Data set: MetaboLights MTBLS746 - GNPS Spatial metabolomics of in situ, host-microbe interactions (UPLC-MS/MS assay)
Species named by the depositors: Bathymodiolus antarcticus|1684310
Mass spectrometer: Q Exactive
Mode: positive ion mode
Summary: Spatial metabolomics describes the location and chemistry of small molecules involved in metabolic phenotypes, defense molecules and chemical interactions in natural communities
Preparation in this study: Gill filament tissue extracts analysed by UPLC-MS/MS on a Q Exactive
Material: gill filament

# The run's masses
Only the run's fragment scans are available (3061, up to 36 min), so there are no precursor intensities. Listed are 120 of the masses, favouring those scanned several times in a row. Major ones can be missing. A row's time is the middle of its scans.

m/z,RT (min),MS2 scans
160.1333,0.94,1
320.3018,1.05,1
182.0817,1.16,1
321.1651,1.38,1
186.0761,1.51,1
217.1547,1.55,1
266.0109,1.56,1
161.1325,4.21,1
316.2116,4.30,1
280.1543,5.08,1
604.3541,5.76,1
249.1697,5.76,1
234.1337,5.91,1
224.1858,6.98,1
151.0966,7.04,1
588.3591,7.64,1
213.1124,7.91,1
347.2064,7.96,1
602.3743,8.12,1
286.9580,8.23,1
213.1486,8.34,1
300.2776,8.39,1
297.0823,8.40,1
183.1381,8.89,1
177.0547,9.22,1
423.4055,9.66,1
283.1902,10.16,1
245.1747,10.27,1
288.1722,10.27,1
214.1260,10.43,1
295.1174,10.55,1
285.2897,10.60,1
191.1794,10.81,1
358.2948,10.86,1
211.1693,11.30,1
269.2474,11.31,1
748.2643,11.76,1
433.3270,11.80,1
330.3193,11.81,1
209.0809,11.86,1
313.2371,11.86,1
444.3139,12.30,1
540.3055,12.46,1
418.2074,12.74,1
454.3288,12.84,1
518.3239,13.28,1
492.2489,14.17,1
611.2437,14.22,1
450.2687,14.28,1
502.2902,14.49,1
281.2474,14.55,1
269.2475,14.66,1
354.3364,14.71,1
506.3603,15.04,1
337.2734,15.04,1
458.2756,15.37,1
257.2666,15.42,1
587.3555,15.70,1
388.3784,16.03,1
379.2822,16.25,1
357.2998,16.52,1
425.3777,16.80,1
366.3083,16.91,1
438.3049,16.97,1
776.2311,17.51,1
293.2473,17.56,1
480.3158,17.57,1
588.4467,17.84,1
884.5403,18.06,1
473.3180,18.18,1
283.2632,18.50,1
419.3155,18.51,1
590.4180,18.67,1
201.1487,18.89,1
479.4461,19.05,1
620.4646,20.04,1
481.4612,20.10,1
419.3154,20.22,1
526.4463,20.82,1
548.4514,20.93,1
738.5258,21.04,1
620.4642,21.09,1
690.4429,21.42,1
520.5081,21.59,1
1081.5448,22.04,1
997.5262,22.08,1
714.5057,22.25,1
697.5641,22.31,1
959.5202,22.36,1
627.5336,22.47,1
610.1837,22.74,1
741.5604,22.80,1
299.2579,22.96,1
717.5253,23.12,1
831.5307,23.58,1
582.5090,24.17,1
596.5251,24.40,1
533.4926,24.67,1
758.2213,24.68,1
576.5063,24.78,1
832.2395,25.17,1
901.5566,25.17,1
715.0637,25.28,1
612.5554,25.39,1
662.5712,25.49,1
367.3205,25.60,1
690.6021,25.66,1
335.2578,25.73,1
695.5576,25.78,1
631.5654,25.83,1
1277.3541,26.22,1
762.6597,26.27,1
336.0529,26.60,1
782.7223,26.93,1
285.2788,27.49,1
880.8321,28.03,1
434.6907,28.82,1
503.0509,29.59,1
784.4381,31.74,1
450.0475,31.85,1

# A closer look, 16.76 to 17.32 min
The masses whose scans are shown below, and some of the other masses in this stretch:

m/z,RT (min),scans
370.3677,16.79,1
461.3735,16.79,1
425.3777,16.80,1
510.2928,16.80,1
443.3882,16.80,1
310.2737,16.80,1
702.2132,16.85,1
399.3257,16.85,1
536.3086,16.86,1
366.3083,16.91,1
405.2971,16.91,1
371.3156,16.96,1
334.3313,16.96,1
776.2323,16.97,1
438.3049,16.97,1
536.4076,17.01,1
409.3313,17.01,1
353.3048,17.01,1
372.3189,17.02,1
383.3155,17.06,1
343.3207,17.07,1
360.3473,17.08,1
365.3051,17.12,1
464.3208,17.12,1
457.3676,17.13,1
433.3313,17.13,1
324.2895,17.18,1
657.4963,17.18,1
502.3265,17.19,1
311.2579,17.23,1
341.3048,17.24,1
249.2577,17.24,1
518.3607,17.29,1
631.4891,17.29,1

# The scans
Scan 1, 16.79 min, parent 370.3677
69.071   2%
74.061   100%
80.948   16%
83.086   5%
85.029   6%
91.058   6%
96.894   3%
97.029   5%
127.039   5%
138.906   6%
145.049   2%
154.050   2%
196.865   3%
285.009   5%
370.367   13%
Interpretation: Ion C23H48NO2+, likely [M+H]+ of C23H47NO2; structure open.
Possible structures for C23H47NO2 [M+H]+ (probability): 1-hydroxy-2,2,6,6-tetramethyl-4-tetradecoxypiperidine, CCCCCCCCCCCCCCOC1CC(C)(C)N(O)C(C)(C)C1 0.11; other 0.89
Peak assignments: m/z 74.061 C3H8NO+; m/z 83.086 C6H11+; m/z 85.029 C4H5O2+; m/z 370.367 C23H48NO2+ precursor

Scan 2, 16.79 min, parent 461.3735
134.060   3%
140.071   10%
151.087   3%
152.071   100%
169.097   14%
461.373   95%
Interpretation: Composition C28H49N2O3+; not identified further.
Peak assignments: m/z 140.071 C7H10NO2+; m/z 152.071 C8H10NO2+; m/z 169.097 C8H13N2O2+; m/z 461.373 C28H49N2O3+ precursor

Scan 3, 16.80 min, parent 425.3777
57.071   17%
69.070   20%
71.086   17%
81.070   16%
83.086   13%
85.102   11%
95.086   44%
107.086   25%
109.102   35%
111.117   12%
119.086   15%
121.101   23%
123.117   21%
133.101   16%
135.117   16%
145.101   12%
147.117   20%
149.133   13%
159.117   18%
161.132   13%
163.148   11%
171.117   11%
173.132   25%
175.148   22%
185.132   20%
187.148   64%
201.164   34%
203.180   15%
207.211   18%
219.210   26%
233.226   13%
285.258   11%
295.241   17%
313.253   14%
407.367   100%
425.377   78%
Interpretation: Composition C30H49O+; not identified further.
Peak assignments: m/z 57.071 C4H9+; m/z 69.070 C5H9+; m/z 71.086 C5H11+; m/z 81.070 C6H9+; m/z 83.086 C6H11+; m/z 85.102 C6H13+; m/z 95.086 C7H11+; m/z 107.086 C8H11+; m/z 109.102 C8H13+; m/z 111.117 C8H15+; m/z 119.086 C9H11+; m/z 121.101 C9H13+; m/z 123.117 C9H15+; m/z 133.101 C10H13+; m/z 135.117 C10H15+; m/z 145.101 C11H13+; m/z 147.117 C11H15+; m/z 149.133 C11H17+; m/z 159.117 C12H15+; m/z 161.132 C12H17+; m/z 163.148 C12H19+; m/z 171.117 C13H15+; m/z 173.132 C13H17+; m/z 175.148 C13H19+; m/z 185.132 C14H17+; m/z 187.148 C14H19+; m/z 201.164 C15H21+; m/z 203.180 C15H23+; m/z 207.211 C15H27+; m/z 219.210 C16H27+; m/z 233.226 C17H29+; m/z 285.258 C21H33+; m/z 313.253 C22H33O+; m/z 407.367 C30H47+ loss of H2O; m/z 425.377 C30H49O+ precursor

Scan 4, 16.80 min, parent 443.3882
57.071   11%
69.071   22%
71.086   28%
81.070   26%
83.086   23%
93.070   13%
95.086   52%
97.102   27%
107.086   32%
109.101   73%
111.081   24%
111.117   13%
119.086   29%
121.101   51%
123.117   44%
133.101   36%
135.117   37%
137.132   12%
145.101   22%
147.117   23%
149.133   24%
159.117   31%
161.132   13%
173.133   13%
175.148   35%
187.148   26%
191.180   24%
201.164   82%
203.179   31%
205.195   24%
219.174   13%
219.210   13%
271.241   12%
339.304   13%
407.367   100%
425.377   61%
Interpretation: Ion C30H51O2+, likely [M+H]+ of C30H50O2; structure open.
Possible structures for C30H50O2 [M+H]+ (probability): CC(C)CCCC(C)C1CCC2(C)C3CCC4C(C)(C)C(=O)CCC4(C)C3C(=O)CC12C 0.06; Dipterocarpol, CC(C)=CCCC(C)(O)C1CCC2(C)C1CCC1C3(C)CCC(=O)C(C)(C)C3CCC12C 0.05; CC(C)CCCC(C)C1CCC2(C)C3=C(CCC12C)C1(C)CCC(O)C(C)(C)C1CC3=O 0.05; other 0.84
Peak assignments: m/z 57.071 C4H9+; m/z 69.071 C5H9+; m/z 71.086 C5H11+; m/z 81.070 C6H9+; m/z 83.086 C6H11+; m/z 93.070 C7H9+; m/z 95.086 C7H11+; m/z 97.102 C7H13+; m/z 107.086 C8H11+; m/z 109.101 C8H13+; m/z 111.081 C7H11O+; m/z 111.117 C8H15+; m/z 119.086 C9H11+; m/z 121.101 C9H13+; m/z 123.117 C9H15+; m/z 133.101 C10H13+; m/z 135.117 C10H15+; m/z 137.132 C10H17+; m/z 145.101 C11H13+; m/z 147.117 C11H15+; m/z 149.133 C11H17+; m/z 159.117 C12H15+; m/z 161.132 C12H17+; m/z 173.133 C13H17+; m/z 175.148 C13H19+; m/z 187.148 C14H19+; m/z 191.180 C14H23+; m/z 201.164 C15H21+; m/z 203.179 C15H23+; m/z 205.195 C15H25+; m/z 219.174 C15H23O+; m/z 339.304 C25H39+

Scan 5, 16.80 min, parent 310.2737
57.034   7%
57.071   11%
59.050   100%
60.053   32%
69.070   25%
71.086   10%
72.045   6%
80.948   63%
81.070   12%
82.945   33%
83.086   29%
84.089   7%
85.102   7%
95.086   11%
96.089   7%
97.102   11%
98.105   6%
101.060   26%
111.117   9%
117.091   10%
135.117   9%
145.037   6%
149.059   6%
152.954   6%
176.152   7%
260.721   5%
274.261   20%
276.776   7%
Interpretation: Composition C19H36NO2+; not identified further.
Peak assignments: m/z 57.034 C3H5O+; m/z 57.071 C4H9+; m/z 59.050 C3H7O+; m/z 69.070 C5H9+; m/z 71.086 C5H11+; m/z 72.045 C3H6NO+; m/z 81.070 C6H9+; m/z 83.086 C6H11+; m/z 85.102 C6H13+; m/z 95.086 C7H11+; m/z 97.102 C7H13+; m/z 101.060 C5H9O2+; m/z 111.117 C8H15+; m/z 117.091 C6H13O2+; m/z 135.117 C10H15+

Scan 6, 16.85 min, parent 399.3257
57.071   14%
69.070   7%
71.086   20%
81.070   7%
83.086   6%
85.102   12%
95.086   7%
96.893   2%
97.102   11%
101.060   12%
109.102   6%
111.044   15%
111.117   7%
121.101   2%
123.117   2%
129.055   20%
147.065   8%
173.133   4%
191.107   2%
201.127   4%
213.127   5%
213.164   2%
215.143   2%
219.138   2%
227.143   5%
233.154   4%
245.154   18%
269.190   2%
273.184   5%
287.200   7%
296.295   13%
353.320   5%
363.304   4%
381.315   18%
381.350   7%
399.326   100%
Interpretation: Best ion formula, uncertain: C27H43O2+. Another ion of the same compound would help confirm this.
Peak assignments: m/z 57.071 C4H9+; m/z 69.070 C5H9+; m/z 71.086 C5H11+; m/z 81.070 C6H9+; m/z 83.086 C6H11+; m/z 85.102 C6H13+; m/z 95.086 C7H11+; m/z 97.102 C7H13+; m/z 101.060 C5H9O2+; m/z 109.102 C8H13+; m/z 111.044 C6H7O2+; m/z 111.117 C8H15+; m/z 121.101 C9H13+; m/z 123.117 C9H15+; m/z 173.133 C13H17+; m/z 191.107 C12H15O2+; m/z 201.127 C14H17O+; m/z 213.127 C15H17O+; m/z 213.164 C16H21+; m/z 215.143 C15H19O+; m/z 219.138 C14H19O2+; m/z 227.143 C16H19O+; m/z 233.154 C15H21O2+; m/z 245.154 C16H21O2+; m/z 269.190 C19H25O+; m/z 287.200 C19H27O2+; m/z 353.320 C26H41+ loss of CH2O2; m/z 363.304 C27H39+ loss of 2 H2O; m/z 381.315 C27H41O+ loss of H2O; m/z 399.326 C27H43O2+ precursor

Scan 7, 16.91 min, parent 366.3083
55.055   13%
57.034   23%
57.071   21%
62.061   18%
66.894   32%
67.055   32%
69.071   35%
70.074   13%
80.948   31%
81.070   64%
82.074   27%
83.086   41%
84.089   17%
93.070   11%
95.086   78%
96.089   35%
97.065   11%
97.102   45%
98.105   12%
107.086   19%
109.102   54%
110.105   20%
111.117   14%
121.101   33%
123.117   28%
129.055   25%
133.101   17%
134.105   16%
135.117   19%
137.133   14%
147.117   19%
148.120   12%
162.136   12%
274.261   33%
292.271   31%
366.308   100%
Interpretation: Best ion formula, uncertain: C23H41O3+. The selected precursor is its M+1 isotope peak.

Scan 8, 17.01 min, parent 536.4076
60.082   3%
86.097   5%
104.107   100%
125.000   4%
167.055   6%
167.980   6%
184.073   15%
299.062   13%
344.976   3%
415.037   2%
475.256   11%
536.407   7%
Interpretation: [M+H]+ of LPC O-20:1, C28H58NO6P.
Peak assignments: m/z 86.097 C5H12N+; m/z 104.107 C5H14NO+; m/z 184.073 C5H15NO4P+; m/z 536.407 C28H59NO6P+ precursor

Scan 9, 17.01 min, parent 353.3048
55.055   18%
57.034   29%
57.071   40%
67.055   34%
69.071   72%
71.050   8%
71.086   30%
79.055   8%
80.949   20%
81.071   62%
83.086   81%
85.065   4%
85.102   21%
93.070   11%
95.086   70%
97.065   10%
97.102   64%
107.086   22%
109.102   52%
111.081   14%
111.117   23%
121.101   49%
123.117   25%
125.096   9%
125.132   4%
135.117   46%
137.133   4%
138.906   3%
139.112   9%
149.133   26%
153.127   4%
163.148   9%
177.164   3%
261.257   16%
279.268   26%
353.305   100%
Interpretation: Composition C22H41O3+; not identified further. Class: Glycerolipids.
Peak assignments: m/z 55.055 C4H7+; m/z 57.034 C3H5O+; m/z 57.071 C4H9+; m/z 67.055 C5H7+; m/z 69.071 C5H9+; m/z 71.050 C4H7O+; m/z 71.086 C5H11+; m/z 79.055 C6H7+; m/z 81.071 C6H9+; m/z 83.086 C6H11+; m/z 85.065 C5H9O+; m/z 85.102 C6H13+; m/z 93.070 C7H9+; m/z 95.086 C7H11+; m/z 97.065 C6H9O+; m/z 97.102 C7H13+; m/z 107.086 C8H11+; m/z 109.102 C8H13+; m/z 111.081 C7H11O+; m/z 111.117 C8H15+; m/z 121.101 C9H13+; m/z 123.117 C9H15+; m/z 125.096 C8H13O+; m/z 125.132 C9H17+; m/z 135.117 C10H15+; m/z 137.133 C10H17+; m/z 139.112 C9H15O+; m/z 149.133 C11H17+; m/z 153.127 C10H17O+; m/z 163.148 C12H19+; m/z 177.164 C13H21+; m/z 279.268 C19H35O+ loss of C3H6O2; m/z 353.305 C22H41O3+ precursor

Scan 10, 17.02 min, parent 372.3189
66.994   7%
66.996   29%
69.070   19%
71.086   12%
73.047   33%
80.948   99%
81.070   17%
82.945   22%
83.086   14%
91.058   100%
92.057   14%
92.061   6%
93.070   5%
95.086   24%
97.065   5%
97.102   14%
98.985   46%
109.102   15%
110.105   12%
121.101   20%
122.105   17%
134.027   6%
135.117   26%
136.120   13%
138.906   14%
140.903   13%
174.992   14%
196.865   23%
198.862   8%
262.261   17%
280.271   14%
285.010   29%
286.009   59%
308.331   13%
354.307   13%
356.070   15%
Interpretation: Best ion formula, uncertain: C22H43O4+. The selected precursor is its M+1 isotope peak.

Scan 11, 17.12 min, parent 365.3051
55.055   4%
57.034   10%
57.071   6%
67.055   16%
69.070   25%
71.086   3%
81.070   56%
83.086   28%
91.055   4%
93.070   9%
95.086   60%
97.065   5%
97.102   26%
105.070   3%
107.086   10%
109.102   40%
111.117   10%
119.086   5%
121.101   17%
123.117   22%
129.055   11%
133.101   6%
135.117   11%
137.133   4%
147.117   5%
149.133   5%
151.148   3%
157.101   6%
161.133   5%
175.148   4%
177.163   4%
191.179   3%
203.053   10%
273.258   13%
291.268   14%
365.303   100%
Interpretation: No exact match. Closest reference: MG 18:1 ([M+H-H2O]+ 339.2894), shifted by +26.0157 (+C2H2). 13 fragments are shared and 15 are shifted. That gives C23H41O3+. Most simply C2H2 more (two carbons and a double bond), position undetermined. The scaffold is a hypothesis.
Peak assignments: m/z 55.055 C4H7+; m/z 57.034 C3H5O+; m/z 57.071 C4H9+; m/z 67.055 C5H7+; m/z 69.070 C5H9+; m/z 71.086 C5H11+; m/z 81.070 C6H9+; m/z 83.086 C6H11+; m/z 91.055 C7H7+; m/z 93.070 C7H9+; m/z 95.086 C7H11+; m/z 97.065 C6H9O+; m/z 97.102 C7H13+; m/z 105.070 C8H9+; m/z 107.086 C8H11+; m/z 109.102 C8H13+; m/z 111.117 C8H15+; m/z 119.086 C9H11+; m/z 121.101 C9H13+; m/z 123.117 C9H15+; m/z 133.101 C10H13+; m/z 135.117 C10H15+; m/z 137.133 C10H17+; m/z 147.117 C11H15+; m/z 149.133 C11H17+; m/z 151.148 C11H19+; m/z 161.133 C12H17+; m/z 175.148 C13H19+; m/z 177.163 C13H21+; m/z 273.258 C20H33+ loss of C3H8O3; m/z 365.303 C23H41O3+ precursor

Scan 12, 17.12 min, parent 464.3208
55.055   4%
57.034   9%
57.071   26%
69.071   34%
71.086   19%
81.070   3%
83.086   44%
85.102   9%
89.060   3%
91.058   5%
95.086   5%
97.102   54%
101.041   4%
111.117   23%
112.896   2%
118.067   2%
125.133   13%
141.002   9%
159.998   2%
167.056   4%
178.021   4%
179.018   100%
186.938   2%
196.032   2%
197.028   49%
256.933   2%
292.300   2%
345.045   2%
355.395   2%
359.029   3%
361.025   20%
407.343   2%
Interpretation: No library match. Formula: undetermined. Low-mass fragments fit 125.133 C9H17+, 111.117 C8H15+, 97.102 C7H13+, 95.086 C7H11+, 85.102 C6H13+, 83.086 C6H11+, 71.086 C5H11+, 69.071 C5H9+.

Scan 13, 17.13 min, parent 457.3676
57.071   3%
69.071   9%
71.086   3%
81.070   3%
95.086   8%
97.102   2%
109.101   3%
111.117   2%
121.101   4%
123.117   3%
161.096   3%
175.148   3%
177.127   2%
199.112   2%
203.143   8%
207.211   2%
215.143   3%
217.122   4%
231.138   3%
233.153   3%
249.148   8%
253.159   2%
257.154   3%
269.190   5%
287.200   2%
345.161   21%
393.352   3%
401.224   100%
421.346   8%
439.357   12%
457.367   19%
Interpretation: Composition C30H49O3+; not identified further. Some main peaks are unassigned, so the spectrum may be mixed.

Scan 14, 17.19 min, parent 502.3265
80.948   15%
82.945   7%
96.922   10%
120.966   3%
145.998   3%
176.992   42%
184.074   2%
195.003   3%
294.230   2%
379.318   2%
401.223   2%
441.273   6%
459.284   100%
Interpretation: Best ion formula, uncertain: C24H50NNaO6P+.

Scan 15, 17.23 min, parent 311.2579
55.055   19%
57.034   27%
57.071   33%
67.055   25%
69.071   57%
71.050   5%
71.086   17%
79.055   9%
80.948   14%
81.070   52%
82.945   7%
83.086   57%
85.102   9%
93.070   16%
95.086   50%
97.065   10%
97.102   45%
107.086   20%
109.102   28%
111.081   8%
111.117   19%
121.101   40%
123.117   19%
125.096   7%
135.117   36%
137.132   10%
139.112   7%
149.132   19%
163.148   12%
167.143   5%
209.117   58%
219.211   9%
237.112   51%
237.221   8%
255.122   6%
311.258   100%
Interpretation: Composition C19H35O3+; not identified further. Class: Glycerolipids.
Peak assignments: m/z 55.055 C4H7+; m/z 57.034 C3H5O+; m/z 57.071 C4H9+; m/z 67.055 C5H7+; m/z 69.071 C5H9+; m/z 71.050 C4H7O+; m/z 71.086 C5H11+; m/z 79.055 C6H7+; m/z 81.070 C6H9+; m/z 83.086 C6H11+; m/z 85.102 C6H13+; m/z 93.070 C7H9+; m/z 95.086 C7H11+; m/z 97.065 C6H9O+; m/z 97.102 C7H13+; m/z 107.086 C8H11+; m/z 109.102 C8H13+; m/z 111.081 C7H11O+; m/z 111.117 C8H15+; m/z 121.101 C9H13+; m/z 123.117 C9H15+; m/z 125.096 C8H13O+; m/z 135.117 C10H15+; m/z 137.132 C10H17+; m/z 139.112 C9H15O+; m/z 149.132 C11H17+; m/z 163.148 C12H19+; m/z 167.143 C11H19O+; m/z 219.211 C16H27+ loss of C3H8O3; m/z 237.221 C16H29O+ loss of C3H6O2; m/z 311.258 C19H35O3+ precursor

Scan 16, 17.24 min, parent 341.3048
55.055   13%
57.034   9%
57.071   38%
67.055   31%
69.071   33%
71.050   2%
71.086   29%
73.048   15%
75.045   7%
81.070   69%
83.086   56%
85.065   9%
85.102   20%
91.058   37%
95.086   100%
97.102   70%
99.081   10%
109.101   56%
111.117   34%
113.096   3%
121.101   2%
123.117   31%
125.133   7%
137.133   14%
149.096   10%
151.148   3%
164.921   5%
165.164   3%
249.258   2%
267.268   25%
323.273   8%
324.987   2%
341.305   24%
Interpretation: Composition C21H41O3+; not identified further.
Possible structures for C21H40O3 [M+H]+ (probability): (2-heptadec-8-enyl-1,3-dioxolan-4-yl)methanol, CCCCCCCCC=CCCCCCCCC1OCC(CO)O1 0.14; other 0.86
Peak assignments: m/z 55.055 C4H7+; m/z 57.034 C3H5O+; m/z 57.071 C4H9+; m/z 67.055 C5H7+; m/z 69.071 C5H9+; m/z 71.086 C5H11+; m/z 75.045 C3H7O2+; m/z 81.070 C6H9+; m/z 83.086 C6H11+; m/z 85.065 C5H9O+; m/z 85.102 C6H13+; m/z 95.086 C7H11+; m/z 97.102 C7H13+; m/z 99.081 C6H11O+; m/z 109.101 C8H13+; m/z 111.117 C8H15+; m/z 123.117 C9H15+; m/z 125.133 C9H17+; m/z 137.133 C10H17+; m/z 149.096 C10H13O+; m/z 267.268 C18H35O+ loss of C3H6O2; m/z 341.305 C21H41O3+ precursor

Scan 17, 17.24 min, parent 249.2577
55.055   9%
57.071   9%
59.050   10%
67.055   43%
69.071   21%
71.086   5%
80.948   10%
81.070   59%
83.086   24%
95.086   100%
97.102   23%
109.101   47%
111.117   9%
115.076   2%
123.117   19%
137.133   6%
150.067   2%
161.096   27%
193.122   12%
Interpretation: Composition C18H33+; not identified further.
Peak assignments: m/z 55.055 C4H7+; m/z 57.071 C4H9+; m/z 67.055 C5H7+; m/z 69.071 C5H9+; m/z 71.086 C5H11+; m/z 81.070 C6H9+; m/z 83.086 C6H11+; m/z 95.086 C7H11+; m/z 97.102 C7H13+; m/z 109.101 C8H13+; m/z 111.117 C8H15+; m/z 123.117 C9H15+; m/z 137.133 C10H17+

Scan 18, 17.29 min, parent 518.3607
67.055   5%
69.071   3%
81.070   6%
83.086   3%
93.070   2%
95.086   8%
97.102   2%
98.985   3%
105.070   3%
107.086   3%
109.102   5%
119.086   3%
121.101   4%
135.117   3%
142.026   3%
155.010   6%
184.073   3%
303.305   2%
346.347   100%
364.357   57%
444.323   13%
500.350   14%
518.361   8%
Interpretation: Composition C27H53NO6P+; not identified further.

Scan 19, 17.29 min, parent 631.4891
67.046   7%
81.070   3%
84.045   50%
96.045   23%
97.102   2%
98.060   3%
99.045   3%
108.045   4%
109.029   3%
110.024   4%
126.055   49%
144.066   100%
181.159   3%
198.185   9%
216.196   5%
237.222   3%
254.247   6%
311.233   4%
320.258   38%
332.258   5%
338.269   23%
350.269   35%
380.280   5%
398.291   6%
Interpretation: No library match. Ranked ion formulas (unconfirmed): C34H67N2O8+, score 0.64. Under C34H67N2O8+: assigned product ions: 398.291 C22H40NO5+, 338.269 C20H36NO3+, 320.258 C20H34NO2+, 216.196 C12H26NO2+, 198.185 C12H24NO+, 144.066 C6H10NO3+, 126.055 C6H8NO2+, 108.045 C6H6NO+, 96.045 C5H6NO+, 84.045 C4H6NO+.

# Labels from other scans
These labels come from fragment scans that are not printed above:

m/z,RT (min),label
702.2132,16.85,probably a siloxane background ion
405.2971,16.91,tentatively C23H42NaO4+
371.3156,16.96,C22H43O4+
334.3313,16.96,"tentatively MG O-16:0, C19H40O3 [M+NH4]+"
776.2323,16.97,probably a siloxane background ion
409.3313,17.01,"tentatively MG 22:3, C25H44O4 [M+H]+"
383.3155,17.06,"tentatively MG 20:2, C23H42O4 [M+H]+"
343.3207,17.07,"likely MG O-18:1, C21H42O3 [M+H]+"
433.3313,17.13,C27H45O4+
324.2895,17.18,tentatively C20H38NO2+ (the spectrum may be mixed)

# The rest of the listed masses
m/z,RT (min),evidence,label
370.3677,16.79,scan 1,probably C23H47NO2 [M+H]+
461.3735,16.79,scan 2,C28H49N2O3+
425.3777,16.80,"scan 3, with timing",probably [M+H-H2O]+ of the molecule that gives 443.3882 (C30H50O2)
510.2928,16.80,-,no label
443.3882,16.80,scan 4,probably C30H50O2 [M+H]+
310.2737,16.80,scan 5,C19H36NO2+
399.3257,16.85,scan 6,tentatively C27H43O2+
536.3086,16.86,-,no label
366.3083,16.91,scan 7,perhaps an isotope peak of C23H41O3+
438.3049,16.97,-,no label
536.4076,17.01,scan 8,"LPC O-20:1, C28H58NO6P [M+H]+"
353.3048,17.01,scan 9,C22H41O3+
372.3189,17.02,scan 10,perhaps an isotope peak of C22H43O4+
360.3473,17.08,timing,probably [M+NH4]+ of the molecule that gives 343.3207 (likely MG O-18:1)
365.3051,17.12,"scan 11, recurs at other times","C23H41O3+ (perhaps background, or a peak's tail)"
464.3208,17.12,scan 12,no label
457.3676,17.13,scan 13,probably C30H49O3+ (the spectrum may be mixed)
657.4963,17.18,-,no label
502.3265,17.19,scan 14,tentatively C24H50NNaO6P+
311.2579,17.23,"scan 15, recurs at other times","C19H35O3+ (perhaps background, or a peak's tail)"
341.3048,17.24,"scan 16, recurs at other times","C21H41O3+ (perhaps background, or a peak's tail)"
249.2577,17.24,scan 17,C18H33+
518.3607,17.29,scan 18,probably C27H53NO6P+
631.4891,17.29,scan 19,no label

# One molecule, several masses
- At 16.80 min, 2 masses probably come from one molecule, C30H50O2: 443.3882 [M+H]+ and 425.3777 [M+H-H2O]+.
- At 17.07 min, 2 masses probably come from one molecule, likely MG O-18:1 (C21H42O3): 343.3207 [M+H]+ and 360.3473 [M+NH4]+.